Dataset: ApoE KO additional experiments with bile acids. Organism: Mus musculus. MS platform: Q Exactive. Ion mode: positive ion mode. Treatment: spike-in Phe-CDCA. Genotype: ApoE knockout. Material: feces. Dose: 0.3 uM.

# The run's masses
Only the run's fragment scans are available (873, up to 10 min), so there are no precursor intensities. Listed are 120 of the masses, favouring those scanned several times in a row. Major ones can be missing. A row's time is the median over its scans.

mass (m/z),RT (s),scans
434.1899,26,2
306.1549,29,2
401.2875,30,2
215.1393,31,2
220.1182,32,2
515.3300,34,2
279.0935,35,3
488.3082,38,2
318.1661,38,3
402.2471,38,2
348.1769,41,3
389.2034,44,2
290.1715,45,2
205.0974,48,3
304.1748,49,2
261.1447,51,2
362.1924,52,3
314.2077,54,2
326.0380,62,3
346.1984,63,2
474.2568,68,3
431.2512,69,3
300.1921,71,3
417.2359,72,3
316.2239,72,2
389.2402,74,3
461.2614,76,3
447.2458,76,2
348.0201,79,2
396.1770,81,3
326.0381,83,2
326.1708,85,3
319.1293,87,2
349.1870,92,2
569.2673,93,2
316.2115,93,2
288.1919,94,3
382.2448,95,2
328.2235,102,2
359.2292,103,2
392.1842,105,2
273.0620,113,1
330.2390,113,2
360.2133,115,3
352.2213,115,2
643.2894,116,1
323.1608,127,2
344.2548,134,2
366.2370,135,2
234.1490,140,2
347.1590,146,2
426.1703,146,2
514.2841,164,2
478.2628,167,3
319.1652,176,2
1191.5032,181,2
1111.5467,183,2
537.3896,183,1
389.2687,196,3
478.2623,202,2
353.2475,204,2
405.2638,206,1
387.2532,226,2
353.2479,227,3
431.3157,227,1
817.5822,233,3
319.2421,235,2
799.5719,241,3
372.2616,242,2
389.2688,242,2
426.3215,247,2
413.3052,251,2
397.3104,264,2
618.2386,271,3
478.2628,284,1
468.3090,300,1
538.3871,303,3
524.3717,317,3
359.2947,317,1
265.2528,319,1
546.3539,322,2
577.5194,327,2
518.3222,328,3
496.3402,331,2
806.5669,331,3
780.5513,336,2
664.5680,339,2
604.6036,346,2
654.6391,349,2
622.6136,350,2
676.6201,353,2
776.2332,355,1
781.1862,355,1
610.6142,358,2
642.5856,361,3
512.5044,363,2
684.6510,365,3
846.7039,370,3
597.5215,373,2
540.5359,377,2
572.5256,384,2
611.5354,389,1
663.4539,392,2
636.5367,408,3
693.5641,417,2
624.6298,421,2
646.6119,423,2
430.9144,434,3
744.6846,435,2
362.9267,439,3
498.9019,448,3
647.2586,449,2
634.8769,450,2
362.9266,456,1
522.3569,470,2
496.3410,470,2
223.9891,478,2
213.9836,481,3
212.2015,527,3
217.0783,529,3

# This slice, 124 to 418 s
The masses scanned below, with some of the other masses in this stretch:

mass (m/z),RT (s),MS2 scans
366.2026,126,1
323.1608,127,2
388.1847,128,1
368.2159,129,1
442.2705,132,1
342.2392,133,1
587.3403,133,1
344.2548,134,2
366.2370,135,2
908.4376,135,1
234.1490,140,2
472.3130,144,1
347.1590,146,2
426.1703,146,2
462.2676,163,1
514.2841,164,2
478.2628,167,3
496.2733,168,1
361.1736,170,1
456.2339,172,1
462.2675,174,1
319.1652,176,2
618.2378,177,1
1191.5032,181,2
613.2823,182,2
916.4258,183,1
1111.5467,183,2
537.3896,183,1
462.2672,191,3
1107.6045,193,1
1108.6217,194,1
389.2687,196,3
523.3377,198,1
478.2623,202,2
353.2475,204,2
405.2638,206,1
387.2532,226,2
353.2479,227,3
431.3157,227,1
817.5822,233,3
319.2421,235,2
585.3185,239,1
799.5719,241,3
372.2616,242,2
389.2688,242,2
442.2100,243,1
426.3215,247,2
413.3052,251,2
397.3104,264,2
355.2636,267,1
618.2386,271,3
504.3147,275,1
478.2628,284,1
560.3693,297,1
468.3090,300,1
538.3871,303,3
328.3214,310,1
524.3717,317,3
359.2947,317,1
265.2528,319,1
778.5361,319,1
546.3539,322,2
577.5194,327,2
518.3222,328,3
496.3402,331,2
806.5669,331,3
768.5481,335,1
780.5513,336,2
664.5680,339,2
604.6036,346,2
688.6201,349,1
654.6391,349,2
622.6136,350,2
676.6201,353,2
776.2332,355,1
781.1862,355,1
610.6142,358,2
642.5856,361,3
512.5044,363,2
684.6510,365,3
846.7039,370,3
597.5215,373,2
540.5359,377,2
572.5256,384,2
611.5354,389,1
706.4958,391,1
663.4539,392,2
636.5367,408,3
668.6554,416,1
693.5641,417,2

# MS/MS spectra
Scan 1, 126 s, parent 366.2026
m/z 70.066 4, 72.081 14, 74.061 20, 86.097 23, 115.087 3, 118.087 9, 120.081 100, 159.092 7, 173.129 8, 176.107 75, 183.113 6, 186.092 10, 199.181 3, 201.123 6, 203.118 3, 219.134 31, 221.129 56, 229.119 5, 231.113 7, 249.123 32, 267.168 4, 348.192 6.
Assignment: Tentatively Phe-Thr-Val, CC(C)C(NC(=O)C(NC(=O)C(N)Cc1ccccc1)C(C)O)C(=O)O or a related isomer (C18H27N3O5, [M+H]+). Estimated probability 0.68. Likely class: Carboxylic acids and derivatives.
Fragment ions:
348.192 = C18H26N3O4+ (H2O lost)
249.123 = C13H17N2O3+
231.113 = C13H15N2O2+
229.119 = C10H17N2O4+
221.129 = C12H17N2O2+
219.134 = C9H19N2O4+
201.123 = C9H17N2O3+
186.092 = C12H12NO+
183.113 = C9H15N2O2+
176.107 = C11H14NO+
173.129 = C8H17N2O2+
159.092 = C10H11N2+
120.081 = C8H10N+
118.087 = C5H12NO2+
86.097 = C5H12N+
74.061 = C3H8NO+
72.081 = C4H10N+

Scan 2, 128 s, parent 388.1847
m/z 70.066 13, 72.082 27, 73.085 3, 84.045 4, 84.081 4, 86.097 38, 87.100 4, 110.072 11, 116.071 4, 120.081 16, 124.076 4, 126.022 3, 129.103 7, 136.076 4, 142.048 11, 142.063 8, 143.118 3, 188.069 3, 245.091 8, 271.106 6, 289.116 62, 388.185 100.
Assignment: Comes out with scan 1, and the two masses fit one molecule, C18H27N3O5, as [M+H]+ there and [M+Na]+ here. So this ion is probably C18H27N3NaO5+.
Candidates for C18H27N3O5 [M+Na]+, with the chance of each:
Val-Phe-Thr, CC(C)C(N)C(=O)NC(Cc1ccccc1)C(=O)NC(C(=O)O)C(C)O 10%
Thr-Phe-Val, CC(C)C(NC(=O)C(Cc1ccccc1)NC(=O)C(N)C(C)O)C(=O)O 8%
Phe-Ile-Ser, CCC(C)C(NC(=O)C(N)Cc1ccccc1)C(=O)NC(CO)C(=O)O 6%
Phe-Val-Thr, CC(C)C(NC(=O)C(N)Cc1ccccc1)C(=O)NC(C(=O)O)C(C)O 4%
other 72%
Fragment ions:
388.185 = C18H27N3NaO5+ (precursor)
289.116 = C13H18N2NaO4+ (C5H9NO lost)
271.106 = C13H16N2NaO3+
188.069 = C9H11NNaO2+
143.118 = C7H15N2O+
142.063 = C8H9NNa+
142.048 = C4H9NNaO3+
136.076 = C8H10NO+
129.103 = C6H13N2O+
124.076 = C7H10NO+
120.081 = C8H10N+
116.071 = C5H10NO2+
110.072 = C5H8N3+
86.097 = C5H12N+
84.081 = C5H10N+
84.045 = C4H6NO+
72.082 = C4H10N+
70.066 = C4H8N+

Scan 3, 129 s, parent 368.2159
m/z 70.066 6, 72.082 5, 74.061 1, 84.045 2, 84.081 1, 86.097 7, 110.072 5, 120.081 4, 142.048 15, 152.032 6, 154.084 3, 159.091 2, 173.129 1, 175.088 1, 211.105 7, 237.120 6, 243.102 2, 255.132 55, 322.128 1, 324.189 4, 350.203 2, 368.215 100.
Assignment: C16H31N3NaO5+; most likely C16H31N3O5 as [M+Na]+. No structure assigned. Estimated probability 0.97.
Fragment ions:
368.215 = C16H31N3NaO5+ (precursor)
324.189 = C14H27N3NaO4+ (C2H4O lost)
255.132 = C10H20N2NaO4+
211.105 = C8H16N2NaO3+
154.084 = C6H13NNaO2+
152.032 = C5H7NNaO3+
142.048 = C4H9NNaO3+
120.081 = C8H10N+
110.072 = C5H8N3+
86.097 = C5H12N+
72.082 = C4H10N+
70.066 = C4H8N+

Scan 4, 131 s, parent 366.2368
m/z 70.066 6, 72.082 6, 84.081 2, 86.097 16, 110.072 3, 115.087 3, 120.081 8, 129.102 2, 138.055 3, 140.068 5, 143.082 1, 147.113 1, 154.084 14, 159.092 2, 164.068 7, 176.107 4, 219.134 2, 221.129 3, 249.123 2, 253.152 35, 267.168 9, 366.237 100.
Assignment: Best ion formula, uncertain: C17H33N3NaO4+. A better scan would help confirm this. Estimated probability 0.67.
Fragment ions:
366.237 = C17H33N3NaO4+ (precursor)
267.168 = C12H24N2NaO3+ (C5H9NO lost)
253.152 = C11H22N2NaO3+
219.134 = C9H19N2O4+
176.107 = C11H14NO+
164.068 = C7H11NNaO2+
159.092 = C10H11N2+
154.084 = C6H13NNaO2+
147.113 = C6H15N2O2+
143.082 = C6H11N2O2+
140.068 = C5H11NNaO2+
138.055 = C7H8NO2+
129.102 = C6H13N2O+
120.081 = C8H10N+
115.087 = C5H11N2O+
110.072 = C5H8N3+
86.097 = C5H12N+
84.081 = C5H10N+
72.082 = C4H10N+
70.066 = C4H8N+

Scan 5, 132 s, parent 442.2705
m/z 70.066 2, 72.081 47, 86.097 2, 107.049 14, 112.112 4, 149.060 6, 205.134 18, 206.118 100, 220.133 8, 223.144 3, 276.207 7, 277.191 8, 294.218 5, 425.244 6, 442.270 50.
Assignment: C25H36N3O4+; most likely C25H35N3O4 as [M+H]+. No structure assigned. Estimated probability 0.98.
Candidates for C25H35N3O4 [M+H]+, with the chance of each:
NCCCCN(CCCNC(=O)CCc1ccc(O)cc1)C(=O)CCc1ccc(O)cc1 (in silico) 17%
O=C(CCc1ccc(O)cc1)NCCCCNCCCNC(=O)CCc1ccc(O)cc1 (in silico) 3%
other 80%
Fragment ions:
442.270 = C25H36N3O4+ (precursor)
425.244 = C25H33N2O4+ (NH3 lost)
294.218 = C16H28N3O2+
277.191 = C16H25N2O2+
276.207 = C16H26N3O+
220.133 = C13H18NO2+
206.118 = C12H16NO2+
205.134 = C12H17N2O+
149.060 = C9H9O2+
107.049 = C7H7O+
72.081 = C4H10N+

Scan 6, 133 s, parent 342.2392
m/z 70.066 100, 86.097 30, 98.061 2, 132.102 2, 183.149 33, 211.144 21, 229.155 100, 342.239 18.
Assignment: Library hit: diprotin A; C17H31N3O4; [M+H]+; CCC(C)C(N)C(=O)N1CCCC1C(=O)NC(C(=O)O)C(C)CC. Regioisomers cannot be ruled out by MS2.
Fragment ions:
342.239 = C17H32N3O4+ (precursor)
229.155 = C11H21N2O3+
211.144 = C11H19N2O2+
183.149 = C10H19N2O+
132.102 = C6H14NO2+
98.061 = C5H8NO+
86.097 = C5H12N+
70.066 = C4H8N+

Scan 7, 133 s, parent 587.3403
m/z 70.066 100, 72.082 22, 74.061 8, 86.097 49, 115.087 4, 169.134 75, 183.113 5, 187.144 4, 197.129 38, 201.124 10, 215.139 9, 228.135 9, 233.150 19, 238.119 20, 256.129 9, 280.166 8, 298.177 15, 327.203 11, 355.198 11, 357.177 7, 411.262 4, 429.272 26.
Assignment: C26H47N6O9+; most likely C26H46N6O9 as [M+H]+. No structure assigned. Estimated probability 0.93.
Fragment ions:
429.272 = C20H37N4O6+
357.177 = C15H25N4O6+
298.177 = C14H24N3O4+
280.166 = C14H22N3O3+
256.129 = C11H18N3O4+
238.119 = C11H16N3O3+
233.150 = C10H21N2O4+
228.135 = C10H18N3O3+
215.139 = C10H19N2O3+
201.124 = C9H17N2O3+
197.129 = C10H17N2O2+
187.144 = C9H19N2O2+
183.113 = C9H15N2O2+
169.134 = C9H17N2O+
115.087 = C5H11N2O+
86.097 = C5H12N+
74.061 = C3H8NO+
72.082 = C4H10N+
70.066 = C4H8N+

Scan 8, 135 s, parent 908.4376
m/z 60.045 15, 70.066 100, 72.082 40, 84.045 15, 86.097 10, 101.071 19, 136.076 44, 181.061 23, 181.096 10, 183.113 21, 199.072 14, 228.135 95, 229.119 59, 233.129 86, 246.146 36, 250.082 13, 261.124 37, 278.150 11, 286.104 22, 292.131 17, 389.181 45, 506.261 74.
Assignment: Best ion formula, uncertain: C40H62N9O15+. Estimated probability 0.57.
Fragment ions:
389.181 = C18H29O9+
292.131 = C15H14N7+
278.150 = C14H20N3O3+
261.124 = C14H17N2O3+
250.082 = C11H12N3O4+
233.129 = C13H17N2O2+
229.119 = C10H17N2O4+
228.135 = C10H18N3O3+
199.072 = C8H11N2O4+
183.113 = C9H15N2O2+
181.096 = C7H11N5O+•
181.061 = C8H9N2O3+
136.076 = C8H10NO+
101.071 = C4H9N2O+
86.097 = C5H12N+
84.045 = C4H6NO+
72.082 = C4H10N+
70.066 = C4H8N+
60.045 = C2H6NO+

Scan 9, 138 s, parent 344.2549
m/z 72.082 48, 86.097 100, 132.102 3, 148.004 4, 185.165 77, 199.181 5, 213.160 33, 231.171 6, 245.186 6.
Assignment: C17H34N3O4+; most likely C17H33N3O4 as [M+H]+. No structure assigned. Estimated probability 0.99. Likely class: Polypeptides.
Candidates for C17H33N3O4 [M+H]+, with the chance of each:
Val-Ile-Ile, CCC(C)C(NC(=O)C(NC(=O)C(N)C(C)C)C(C)CC)C(=O)O 6%
Val-Ile-Leu, CCC(C)C(NC(=O)C(N)C(C)C)C(=O)NC(CC(C)C)C(=O)O 4%
Val-Leu-Ile, CCC(C)C(NC(=O)C(CC(C)C)NC(=O)C(N)C(C)C)C(=O)O 3%
other 87%
Fragment ions:
245.186 = C12H25N2O3+ (C5H9NO lost)
231.171 = C11H23N2O3+
213.160 = C11H21N2O2+
199.181 = C11H23N2O+
185.165 = C10H21N2O+
86.097 = C5H12N+
72.082 = C4H10N+

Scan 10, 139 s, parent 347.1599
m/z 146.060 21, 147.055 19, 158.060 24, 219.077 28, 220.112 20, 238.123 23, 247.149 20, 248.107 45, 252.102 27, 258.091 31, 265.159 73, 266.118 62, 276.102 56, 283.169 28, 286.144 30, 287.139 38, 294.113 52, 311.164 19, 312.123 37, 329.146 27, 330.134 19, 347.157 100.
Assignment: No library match. Formula: undetermined. Losses from the precursor: NH3 to 330.134, H2O + NH3 to 312.123, C2H4O2 to 287.139.

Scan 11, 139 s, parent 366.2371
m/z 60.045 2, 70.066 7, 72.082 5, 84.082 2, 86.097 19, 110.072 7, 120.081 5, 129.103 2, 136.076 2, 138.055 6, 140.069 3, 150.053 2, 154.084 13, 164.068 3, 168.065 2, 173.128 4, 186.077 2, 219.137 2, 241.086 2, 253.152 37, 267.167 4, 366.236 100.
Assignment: Elutes with scan 9, and the two masses fit one molecule, C17H33N3O4, as [M+H]+ there and [M+Na]+ here. That would make the ion C17H33N3NaO4+.
Fragment ions:
366.236 = C17H33N3NaO4+ (precursor)
267.167 = C12H24N2NaO3+ (C5H9NO lost)
253.152 = C11H22N2NaO3+
219.137 = C14H19O2+
186.077 = C8H12NO4+
173.128 = C8H17N2O2+
168.065 = C8H10NO3+
164.068 = C7H11NNaO2+
154.084 = C6H13NNaO2+
150.053 = C6H9NNaO2+
140.069 = C5H11NNaO2+
138.055 = C7H8NO2+
136.076 = C8H10NO+
129.103 = C6H13N2O+
120.081 = C8H10N+
110.072 = C5H8N3+
86.097 = C5H12N+
84.082 = C5H10N+
72.082 = C4H10N+
70.066 = C4H8N+
60.045 = C2H6NO+

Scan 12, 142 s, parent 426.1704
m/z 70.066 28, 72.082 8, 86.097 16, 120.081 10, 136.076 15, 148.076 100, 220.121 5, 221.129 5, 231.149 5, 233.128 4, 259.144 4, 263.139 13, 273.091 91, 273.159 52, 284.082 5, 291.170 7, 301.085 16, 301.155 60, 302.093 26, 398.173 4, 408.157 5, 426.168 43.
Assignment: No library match. Ranked ion formulas (unconfirmed): C19H28N3O6S+ 0.28. By mass alone: 136.076 C8H10NO+, 120.081 C8H10N+, 86.097 C5H12N+, 72.082 C4H10N+, 70.066 C4H8N+.

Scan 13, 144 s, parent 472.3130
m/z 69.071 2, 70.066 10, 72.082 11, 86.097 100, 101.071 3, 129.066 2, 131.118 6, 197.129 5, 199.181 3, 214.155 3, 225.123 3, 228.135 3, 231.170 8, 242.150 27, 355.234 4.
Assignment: C22H42N5O6+; most likely C22H41N5O6 as [M+H]+. No structure assigned. Estimated probability 0.85.
Fragment ions:
242.150 = C11H20N3O3+
231.170 = C11H23N2O3+
197.129 = C10H17N2O2+
131.118 = C6H15N2O+
86.097 = C5H12N+
72.082 = C4H10N+
70.066 = C4H8N+

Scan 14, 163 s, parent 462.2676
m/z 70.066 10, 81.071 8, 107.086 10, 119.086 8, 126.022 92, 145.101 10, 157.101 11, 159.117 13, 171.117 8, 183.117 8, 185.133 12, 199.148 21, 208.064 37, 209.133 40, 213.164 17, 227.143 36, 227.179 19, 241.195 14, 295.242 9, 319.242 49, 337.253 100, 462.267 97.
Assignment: Best ion formula, uncertain: C26H40NO4S+. Estimated probability 0.64.
Fragment ions:
462.267 = C26H40NO4S+ (precursor)
337.253 = C24H33O+
319.242 = C24H31+
295.242 = C22H31+
241.195 = C18H25+
227.143 = C16H19O+
213.164 = C16H21+
209.133 = C16H17+
208.064 = C7H14NO4S+
199.148 = C15H19+
185.133 = C14H17+
183.117 = C14H15+
171.117 = C13H15+
159.117 = C12H15+
157.101 = C12H13+
145.101 = C11H13+
126.022 = C2H8NO3S+
119.086 = C9H11+
107.086 = C8H11+
81.071 = C6H9+
70.066 = C4H8N+

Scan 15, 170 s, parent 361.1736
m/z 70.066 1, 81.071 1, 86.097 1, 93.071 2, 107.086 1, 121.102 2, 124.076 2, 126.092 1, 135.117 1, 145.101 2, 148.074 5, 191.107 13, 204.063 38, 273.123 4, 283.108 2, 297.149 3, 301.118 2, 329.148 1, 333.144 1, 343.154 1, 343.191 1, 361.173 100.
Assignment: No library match. Formula: undetermined. By mass alone: 124.076 C7H10NO+, 121.102 C9H13+.

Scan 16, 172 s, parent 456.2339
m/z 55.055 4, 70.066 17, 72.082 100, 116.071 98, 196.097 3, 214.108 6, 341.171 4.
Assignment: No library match. Ranked ion formulas (unconfirmed): C21H34N3O8+ 0.56. If right, neutral C21H33N3O8, [M+H]+. Assuming C21H34N3O8+: assigned ions: 214.108 C10H16NO4+, 116.071 C5H10NO2+, 72.082 C4H10N+, 70.066 C4H8N+.

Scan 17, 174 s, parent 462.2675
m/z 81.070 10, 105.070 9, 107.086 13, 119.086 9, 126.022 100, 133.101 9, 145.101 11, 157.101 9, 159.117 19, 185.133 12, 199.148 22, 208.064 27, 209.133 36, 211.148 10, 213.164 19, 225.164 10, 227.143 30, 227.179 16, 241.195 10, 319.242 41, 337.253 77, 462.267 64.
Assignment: Best ion formula, uncertain: C26H40NO4S+. Estimated probability 0.64.
Fragment ions:
462.267 = C26H40NO4S+ (precursor)
337.253 = C24H33O+
319.242 = C24H31+
241.195 = C18H25+
227.143 = C16H19O+
225.164 = C17H21+
213.164 = C16H21+
211.148 = C16H19+
209.133 = C16H17+
208.064 = C7H14NO4S+
199.148 = C15H19+
185.133 = C14H17+
159.117 = C12H15+
157.101 = C12H13+
145.101 = C11H13+
133.101 = C10H13+
126.022 = C2H8NO3S+
119.086 = C9H11+
107.086 = C8H11+
105.070 = C8H9+
81.070 = C6H9+

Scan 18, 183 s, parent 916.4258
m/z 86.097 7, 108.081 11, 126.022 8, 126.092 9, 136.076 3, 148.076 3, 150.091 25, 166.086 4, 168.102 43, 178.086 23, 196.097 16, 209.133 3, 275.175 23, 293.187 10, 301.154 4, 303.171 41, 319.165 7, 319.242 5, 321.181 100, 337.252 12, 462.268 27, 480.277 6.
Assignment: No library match. Formula: undetermined. By mass alone: 150.091 C9H12NO+, 126.092 C7H12NO+, 108.081 C7H10N+, 86.097 C5H12N+.

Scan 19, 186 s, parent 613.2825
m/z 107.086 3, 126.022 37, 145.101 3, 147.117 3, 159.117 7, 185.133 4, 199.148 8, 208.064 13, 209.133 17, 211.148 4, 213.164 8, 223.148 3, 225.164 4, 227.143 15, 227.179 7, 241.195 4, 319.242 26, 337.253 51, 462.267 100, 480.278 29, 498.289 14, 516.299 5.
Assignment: The ion is C26H49N2O10S2+. Estimated probability 0.97. Likely class: Steroids and steroid derivatives.
Fragment ions:
516.299 = C26H46NO7S+ (H3NO3S lost)
241.195 = C18H25+
227.143 = C16H19O+
213.164 = C16H21+
208.064 = C7H14NO4S+
199.148 = C15H19+
159.117 = C12H15+
126.022 = C2H8NO3S+

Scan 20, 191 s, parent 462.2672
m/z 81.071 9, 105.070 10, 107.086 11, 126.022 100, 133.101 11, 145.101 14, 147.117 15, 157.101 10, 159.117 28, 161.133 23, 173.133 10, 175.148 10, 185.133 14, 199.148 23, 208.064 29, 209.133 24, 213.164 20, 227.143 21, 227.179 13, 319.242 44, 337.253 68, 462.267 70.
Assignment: Best ion formula, uncertain: C26H40NO4S+. May be an in-source fragment. Estimated probability 0.64.
Fragment ions:
462.267 = C26H40NO4S+ (precursor)
337.253 = C24H33O+
319.242 = C24H31+
227.143 = C16H19O+
213.164 = C16H21+
209.133 = C16H17+
208.064 = C7H14NO4S+
199.148 = C15H19+
185.133 = C14H17+
175.148 = C13H19+
173.133 = C13H17+
161.133 = C12H17+
159.117 = C12H15+
157.101 = C12H13+
147.117 = C11H15+
145.101 = C11H13+
133.101 = C10H13+
126.022 = C2H8NO3S+
107.086 = C8H11+
105.070 = C8H9+
81.071 = C6H9+

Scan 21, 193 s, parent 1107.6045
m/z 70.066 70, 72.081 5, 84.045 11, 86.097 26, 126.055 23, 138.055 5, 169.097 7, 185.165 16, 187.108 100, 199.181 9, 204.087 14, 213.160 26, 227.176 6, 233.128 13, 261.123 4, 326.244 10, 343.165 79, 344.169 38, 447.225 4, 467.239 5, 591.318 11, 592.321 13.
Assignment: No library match. Formula: undetermined. By mass alone: 169.097 C8H13N2O2+, 138.055 C7H8NO2+, 126.055 C6H8NO2+, 86.097 C5H12N+, 84.045 C4H6NO+, 70.066 C4H8N+.

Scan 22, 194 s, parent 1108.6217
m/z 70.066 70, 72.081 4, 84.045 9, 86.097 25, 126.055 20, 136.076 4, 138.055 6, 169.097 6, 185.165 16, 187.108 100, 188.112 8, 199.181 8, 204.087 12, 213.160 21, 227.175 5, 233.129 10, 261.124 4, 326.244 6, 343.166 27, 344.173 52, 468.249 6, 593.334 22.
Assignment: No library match. Formula: undetermined. By mass alone: 169.097 C8H13N2O2+, 138.055 C7H8NO2+, 126.055 C6H8NO2+, 86.097 C5H12N+, 84.045 C4H6NO+, 70.066 C4H8N+.

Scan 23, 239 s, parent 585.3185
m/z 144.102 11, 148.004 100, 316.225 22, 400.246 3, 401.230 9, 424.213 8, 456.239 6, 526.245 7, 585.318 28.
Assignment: Best ion formula, uncertain: C27H50N2NaO8S+. Estimated probability 0.65.
Candidates for C27H50N2O8S [M+Na]+, with the chance of each:
C[N+](C)(C)CC(CC(=O)[O-])OC(=O)CCCCCCCC=CCCCCCCCC(=O)NCCS(=O)(=O)O (in silico) 15%
other 85%
Fragment ions:
585.318 = C27H50N2NaO8S+ (precursor)
526.245 = C24H41NNaO8S+ (C3H9N lost)
456.239 = C21H39NNaO6S+
424.213 = C20H35NNaO5S+
316.225 = C18H31NNaO2+
144.102 = C7H14NO2+

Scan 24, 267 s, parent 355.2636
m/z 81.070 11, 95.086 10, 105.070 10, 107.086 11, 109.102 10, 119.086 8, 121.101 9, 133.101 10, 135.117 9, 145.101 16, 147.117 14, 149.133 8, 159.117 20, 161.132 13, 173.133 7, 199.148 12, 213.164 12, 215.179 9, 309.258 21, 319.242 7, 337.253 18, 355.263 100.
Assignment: The ion is C24H35O2+. May be an in-source fragment. Estimated probability 1.00.
Fragment ions:
355.263 = C24H35O2+ (precursor)
337.253 = C24H33O+ (H2O lost)
319.242 = C24H31+ (2 H2O lost)
309.258 = C23H33+ (CH2O2 lost)
215.179 = C16H23+
213.164 = C16H21+
199.148 = C15H19+
173.133 = C13H17+
161.132 = C12H17+
159.117 = C12H15+
149.133 = C11H17+
147.117 = C11H15+
145.101 = C11H13+
135.117 = C10H15+
133.101 = C10H13+
121.101 = C9H13+
119.086 = C9H11+
109.102 = C8H13+
107.086 = C8H11+
105.070 = C8H9+
95.086 = C7H11+
81.070 = C6H9+

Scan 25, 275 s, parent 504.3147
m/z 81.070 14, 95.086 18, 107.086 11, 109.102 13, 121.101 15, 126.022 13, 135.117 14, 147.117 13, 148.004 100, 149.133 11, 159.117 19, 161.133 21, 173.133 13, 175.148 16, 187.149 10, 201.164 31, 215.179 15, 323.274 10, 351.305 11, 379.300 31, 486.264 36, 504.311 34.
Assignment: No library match. Formula: undetermined. By mass alone: 173.133 C13H17+, 161.133 C12H17+, 159.117 C12H15+, 149.133 C11H17+, 147.117 C11H15+, 135.117 C10H15+, 121.101 C9H13+, 109.102 C8H13+, 107.086 C8H11+, 95.086 C7H11+, 81.070 C6H9+.

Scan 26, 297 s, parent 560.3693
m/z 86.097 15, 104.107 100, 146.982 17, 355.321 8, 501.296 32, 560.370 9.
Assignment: Tentatively the lipid LPC 19:0 (C27H56NO7P, [M+Na]+). Estimated probability 0.50.
Fragment ions:
560.370 = C27H56NNaO7P+ (precursor)
501.296 = C24H47NaO7P+ (C3H9N lost)
355.321 = C22H43O3+
146.982 = C2H5NaO4P+
104.107 = C5H14NO+
86.097 = C5H12N+

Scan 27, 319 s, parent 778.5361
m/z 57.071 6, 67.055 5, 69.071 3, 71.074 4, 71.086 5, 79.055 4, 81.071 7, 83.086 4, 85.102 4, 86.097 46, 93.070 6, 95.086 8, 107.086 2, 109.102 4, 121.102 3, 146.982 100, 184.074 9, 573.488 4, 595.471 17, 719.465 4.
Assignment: C42H78NNaO8P+; most likely C42H78NO8P as [M+Na]+. No structure assigned. Estimated probability 0.82. Likely class: Glycerophospholipids. A better scan would help confirm this.
Fragment ions:
146.982 = C2H5NaO4P+
109.102 = C8H13+
95.086 = C7H11+
93.070 = C7H9+
86.097 = C5H12N+
81.071 = C6H9+
71.086 = C5H11+
67.055 = C5H7+
57.071 = C4H9+

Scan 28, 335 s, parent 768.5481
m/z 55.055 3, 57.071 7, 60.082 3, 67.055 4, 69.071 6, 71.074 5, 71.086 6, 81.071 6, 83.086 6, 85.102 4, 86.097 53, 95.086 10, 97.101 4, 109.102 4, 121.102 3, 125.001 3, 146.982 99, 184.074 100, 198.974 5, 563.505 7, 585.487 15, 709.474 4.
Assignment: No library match. Formula: undetermined. By mass alone: 95.086 C7H11+, 86.097 C5H12N+, 83.086 C6H11+, 81.071 C6H9+, 71.086 C5H11+, 69.071 C5H9+.

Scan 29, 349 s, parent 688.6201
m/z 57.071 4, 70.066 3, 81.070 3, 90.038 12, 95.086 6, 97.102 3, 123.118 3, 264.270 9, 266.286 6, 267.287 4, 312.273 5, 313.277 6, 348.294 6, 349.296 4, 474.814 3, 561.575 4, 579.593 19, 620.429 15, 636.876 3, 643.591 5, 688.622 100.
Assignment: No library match. Formula: undetermined. By mass alone: 95.086 C7H11+, 81.070 C6H9+, 70.066 C4H8N+.

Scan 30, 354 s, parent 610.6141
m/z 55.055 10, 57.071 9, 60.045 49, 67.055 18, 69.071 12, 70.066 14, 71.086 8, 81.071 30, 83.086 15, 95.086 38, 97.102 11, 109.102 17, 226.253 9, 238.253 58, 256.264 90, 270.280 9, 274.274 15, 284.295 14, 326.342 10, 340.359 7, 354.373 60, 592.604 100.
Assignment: Tentatively the lipid Cer 39:0;O2 (C39H79NO3, [M+H]+). Estimated probability 0.56.
Fragment ions:
592.604 = C39H78NO2+ (H2O lost)
354.373 = C23H48NO+
340.359 = C22H46NO+
326.342 = C21H44NO+
284.295 = C18H38NO+
274.274 = C16H36NO2+
270.280 = C17H36NO+
256.264 = C16H34NO+
238.253 = C16H32N+
226.253 = C15H32N+
109.102 = C8H13+
97.102 = C7H13+
95.086 = C7H11+
83.086 = C6H11+
81.071 = C6H9+
71.086 = C5H11+
70.066 = C4H8N+
69.071 = C5H9+
67.055 = C5H7+
60.045 = C2H6NO+
57.071 = C4H9+
55.055 = C4H7+

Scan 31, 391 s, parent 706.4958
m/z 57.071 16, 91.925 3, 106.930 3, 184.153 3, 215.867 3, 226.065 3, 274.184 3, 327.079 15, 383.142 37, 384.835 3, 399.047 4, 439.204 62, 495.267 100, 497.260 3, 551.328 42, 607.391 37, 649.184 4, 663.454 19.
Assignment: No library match. Ranked ion formulas (unconfirmed): C44H69NO4P+ 0.14.

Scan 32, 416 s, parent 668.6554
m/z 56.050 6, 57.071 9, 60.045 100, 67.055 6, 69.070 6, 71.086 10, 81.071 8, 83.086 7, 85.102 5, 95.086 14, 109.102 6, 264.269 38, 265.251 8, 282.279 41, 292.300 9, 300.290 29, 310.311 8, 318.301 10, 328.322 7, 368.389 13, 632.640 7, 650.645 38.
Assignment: Likely the lipid Cer 42:0;O3 (C42H85NO4, [M+H]+). Estimated probability 0.72.
Fragment ions:
650.645 = C42H84NO3+ (H2O lost)
368.389 = C24H50NO+
328.322 = C20H42NO2+
318.301 = C18H40NO3+
310.311 = C20H40NO+
300.290 = C18H38NO2+
292.300 = C20H38N+
282.279 = C18H36NO+
264.269 = C18H34N+
109.102 = C8H13+
95.086 = C7H11+
85.102 = C6H13+
83.086 = C6H11+
81.071 = C6H9+
71.086 = C5H11+
69.070 = C5H9+
67.055 = C5H7+
60.045 = C2H6NO+
57.071 = C4H9+
56.050 = C3H6N+

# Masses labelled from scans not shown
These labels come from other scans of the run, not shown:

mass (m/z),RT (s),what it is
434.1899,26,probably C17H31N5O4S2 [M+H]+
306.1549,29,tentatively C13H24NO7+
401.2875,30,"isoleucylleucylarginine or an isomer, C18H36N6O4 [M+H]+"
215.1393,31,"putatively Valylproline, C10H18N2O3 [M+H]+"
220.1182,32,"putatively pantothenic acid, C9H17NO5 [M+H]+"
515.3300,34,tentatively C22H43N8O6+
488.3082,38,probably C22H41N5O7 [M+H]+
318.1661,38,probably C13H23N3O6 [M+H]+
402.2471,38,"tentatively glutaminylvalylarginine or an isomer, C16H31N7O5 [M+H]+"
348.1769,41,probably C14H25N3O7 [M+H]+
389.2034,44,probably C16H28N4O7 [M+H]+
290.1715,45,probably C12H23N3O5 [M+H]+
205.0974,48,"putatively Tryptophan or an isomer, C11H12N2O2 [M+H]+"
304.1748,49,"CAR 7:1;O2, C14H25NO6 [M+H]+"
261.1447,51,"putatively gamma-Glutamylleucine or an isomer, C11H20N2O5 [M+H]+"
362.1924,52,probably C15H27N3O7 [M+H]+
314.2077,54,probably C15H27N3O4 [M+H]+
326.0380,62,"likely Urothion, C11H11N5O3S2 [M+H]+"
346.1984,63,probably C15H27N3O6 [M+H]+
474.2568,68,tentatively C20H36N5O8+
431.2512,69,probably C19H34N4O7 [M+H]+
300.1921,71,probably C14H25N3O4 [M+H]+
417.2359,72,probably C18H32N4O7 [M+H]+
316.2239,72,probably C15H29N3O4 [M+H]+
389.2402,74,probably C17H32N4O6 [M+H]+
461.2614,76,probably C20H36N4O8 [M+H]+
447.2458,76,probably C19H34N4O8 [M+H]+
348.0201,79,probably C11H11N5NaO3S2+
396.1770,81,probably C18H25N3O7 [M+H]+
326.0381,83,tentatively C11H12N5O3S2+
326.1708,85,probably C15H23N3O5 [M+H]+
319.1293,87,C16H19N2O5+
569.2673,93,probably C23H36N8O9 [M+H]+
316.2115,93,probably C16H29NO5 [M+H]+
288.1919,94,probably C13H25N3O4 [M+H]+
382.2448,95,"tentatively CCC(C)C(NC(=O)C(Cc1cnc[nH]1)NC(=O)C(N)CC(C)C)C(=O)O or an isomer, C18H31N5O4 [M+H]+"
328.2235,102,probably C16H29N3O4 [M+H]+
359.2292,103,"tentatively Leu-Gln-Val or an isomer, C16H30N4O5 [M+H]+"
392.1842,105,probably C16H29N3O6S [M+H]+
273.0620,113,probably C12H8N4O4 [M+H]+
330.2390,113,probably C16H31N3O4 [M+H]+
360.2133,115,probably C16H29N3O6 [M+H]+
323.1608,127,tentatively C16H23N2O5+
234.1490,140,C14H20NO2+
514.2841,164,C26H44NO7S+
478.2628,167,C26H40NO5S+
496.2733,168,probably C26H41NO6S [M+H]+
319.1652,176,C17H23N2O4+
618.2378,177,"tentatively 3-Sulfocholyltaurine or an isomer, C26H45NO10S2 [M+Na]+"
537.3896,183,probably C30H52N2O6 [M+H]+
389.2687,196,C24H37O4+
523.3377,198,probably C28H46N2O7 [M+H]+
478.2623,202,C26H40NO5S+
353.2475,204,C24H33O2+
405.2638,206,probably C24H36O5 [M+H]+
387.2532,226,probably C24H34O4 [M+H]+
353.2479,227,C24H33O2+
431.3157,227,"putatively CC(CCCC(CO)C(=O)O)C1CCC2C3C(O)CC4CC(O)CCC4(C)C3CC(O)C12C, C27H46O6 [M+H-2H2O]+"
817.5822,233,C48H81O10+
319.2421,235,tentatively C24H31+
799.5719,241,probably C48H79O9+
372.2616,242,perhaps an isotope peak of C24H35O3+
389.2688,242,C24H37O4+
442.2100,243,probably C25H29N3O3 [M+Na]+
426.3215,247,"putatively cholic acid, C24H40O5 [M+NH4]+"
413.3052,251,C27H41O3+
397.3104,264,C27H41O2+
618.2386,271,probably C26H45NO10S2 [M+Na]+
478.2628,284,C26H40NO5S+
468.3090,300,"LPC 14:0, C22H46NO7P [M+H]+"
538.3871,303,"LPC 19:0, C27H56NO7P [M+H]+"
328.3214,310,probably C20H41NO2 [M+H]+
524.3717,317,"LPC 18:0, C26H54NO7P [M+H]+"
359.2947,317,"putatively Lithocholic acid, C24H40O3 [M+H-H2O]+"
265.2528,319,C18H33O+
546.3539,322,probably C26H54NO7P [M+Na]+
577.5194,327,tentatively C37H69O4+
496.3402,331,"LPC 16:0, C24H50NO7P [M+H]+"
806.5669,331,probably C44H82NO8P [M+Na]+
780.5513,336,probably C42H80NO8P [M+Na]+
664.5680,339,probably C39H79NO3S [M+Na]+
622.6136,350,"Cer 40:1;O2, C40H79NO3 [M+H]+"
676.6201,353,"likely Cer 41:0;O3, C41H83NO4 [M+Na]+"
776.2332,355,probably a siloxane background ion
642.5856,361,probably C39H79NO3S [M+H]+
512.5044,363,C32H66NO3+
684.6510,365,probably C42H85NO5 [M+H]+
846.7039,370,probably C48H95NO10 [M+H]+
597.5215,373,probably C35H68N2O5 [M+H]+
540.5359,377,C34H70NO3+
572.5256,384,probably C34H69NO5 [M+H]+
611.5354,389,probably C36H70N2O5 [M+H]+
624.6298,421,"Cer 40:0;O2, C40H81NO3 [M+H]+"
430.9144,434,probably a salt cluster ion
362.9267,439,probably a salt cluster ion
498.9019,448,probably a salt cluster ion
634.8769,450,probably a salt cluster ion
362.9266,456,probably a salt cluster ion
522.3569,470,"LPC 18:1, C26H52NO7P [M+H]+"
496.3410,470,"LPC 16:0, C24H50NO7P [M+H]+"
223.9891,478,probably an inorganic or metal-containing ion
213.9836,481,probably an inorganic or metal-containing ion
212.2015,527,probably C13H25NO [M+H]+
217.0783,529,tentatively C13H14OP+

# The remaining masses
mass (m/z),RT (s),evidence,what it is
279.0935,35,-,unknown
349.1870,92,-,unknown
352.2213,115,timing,probably [M+Na]+ of the molecule that gives 330.2390 (C16H31N3O4)
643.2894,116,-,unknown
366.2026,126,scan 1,"tentatively Phe-Thr-Val or an isomer, C18H27N3O5 [M+H]+"
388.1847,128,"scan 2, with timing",probably [M+Na]+ of the molecule that gives 366.2026 (tentatively Phe-Thr-Val or an isomer)
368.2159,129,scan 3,probably C16H31N3O5 [M+Na]+
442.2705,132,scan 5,probably C25H35N3O4 [M+H]+
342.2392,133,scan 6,"putatively diprotin A or an isomer, C17H31N3O4 [M+H]+"
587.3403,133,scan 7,probably C26H46N6O9 [M+H]+
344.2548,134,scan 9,probably C17H33N3O4 [M+H]+
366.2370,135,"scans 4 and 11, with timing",probably [M+Na]+ of the molecule that gives 344.2548 (C17H33N3O4)
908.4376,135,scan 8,tentatively C40H62N9O15+
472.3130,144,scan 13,probably C22H41N5O6 [M+H]+
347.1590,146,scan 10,unknown
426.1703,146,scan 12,unknown
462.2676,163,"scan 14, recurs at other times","tentatively C26H40NO4S+ (perhaps background, or a peak's tail)"
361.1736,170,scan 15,unknown
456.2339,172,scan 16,unknown
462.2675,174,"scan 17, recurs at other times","tentatively C26H40NO4S+ (perhaps background, or a peak's tail)"
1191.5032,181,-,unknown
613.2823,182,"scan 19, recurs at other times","C26H49N2O10S2+ (perhaps background, or a peak's tail)"
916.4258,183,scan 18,unknown
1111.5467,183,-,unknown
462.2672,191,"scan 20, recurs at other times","tentatively C26H40NO4S+ (perhaps background, or a peak's tail)"
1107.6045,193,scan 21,unknown
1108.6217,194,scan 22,unknown
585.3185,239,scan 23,tentatively C27H50N2NaO8S+
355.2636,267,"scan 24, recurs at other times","C24H35O2+ (perhaps background, or a peak's tail)"
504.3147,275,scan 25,unknown
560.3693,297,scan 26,"tentatively LPC 19:0, C27H56NO7P [M+Na]+"
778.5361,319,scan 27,probably C42H78NO8P [M+Na]+
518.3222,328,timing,probably [M+Na]+ of the molecule that gives 496.3402 (LPC 16:0)
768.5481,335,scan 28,unknown
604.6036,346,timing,probably [M+H-H2O]+ of the molecule that gives 622.6136 (Cer 40:1;O2)
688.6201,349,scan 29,unknown
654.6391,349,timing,probably [M+H]+ of the molecule that gives 676.6201 (likely Cer 41:0;O3)
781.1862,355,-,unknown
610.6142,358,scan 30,"tentatively Cer 39:0;O2, C39H79NO3 [M+H]+"
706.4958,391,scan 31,unknown
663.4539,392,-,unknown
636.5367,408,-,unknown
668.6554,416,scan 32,"likely Cer 42:0;O3, C42H85NO4 [M+H]+"
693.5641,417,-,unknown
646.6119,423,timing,probably [M+Na]+ of the molecule that gives 624.6298 (Cer 40:0;O2)
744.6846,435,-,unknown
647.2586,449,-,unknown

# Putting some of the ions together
- At 113 s, 2 masses probably come from one molecule, C16H31N3O4: 330.2390 [M+H]+ and 352.2213 [M+Na]+.
- At 126 s, 2 masses probably come from one molecule, tentatively Phe-Thr-Val or an isomer (C18H27N3O5): 366.2026 [M+H]+ and 388.1847 [M+Na]+.
- At 134 s, 2 masses probably come from one molecule, C17H33N3O4: 344.2548 [M+H]+ and 366.2370 [M+Na]+.
- At 331 s, 2 masses probably come from one molecule, LPC 16:0 (C24H50NO7P): 496.3402 [M+H]+ and 518.3222 [M+Na]+.
- At 350 s, 2 masses probably come from one molecule, Cer 40:1;O2 (C40H79NO3): 622.6136 [M+H]+ and 604.6036 [M+H-H2O]+.
- At 353 s, 2 masses probably come from one molecule, likely Cer 41:0;O3 (C41H83NO4): 676.6201 [M+Na]+ and 654.6391 [M+H]+.
- At 421 s, 2 masses probably come from one molecule, Cer 40:0;O2 (C40H81NO3): 624.6298 [M+H]+ and 646.6119 [M+Na]+.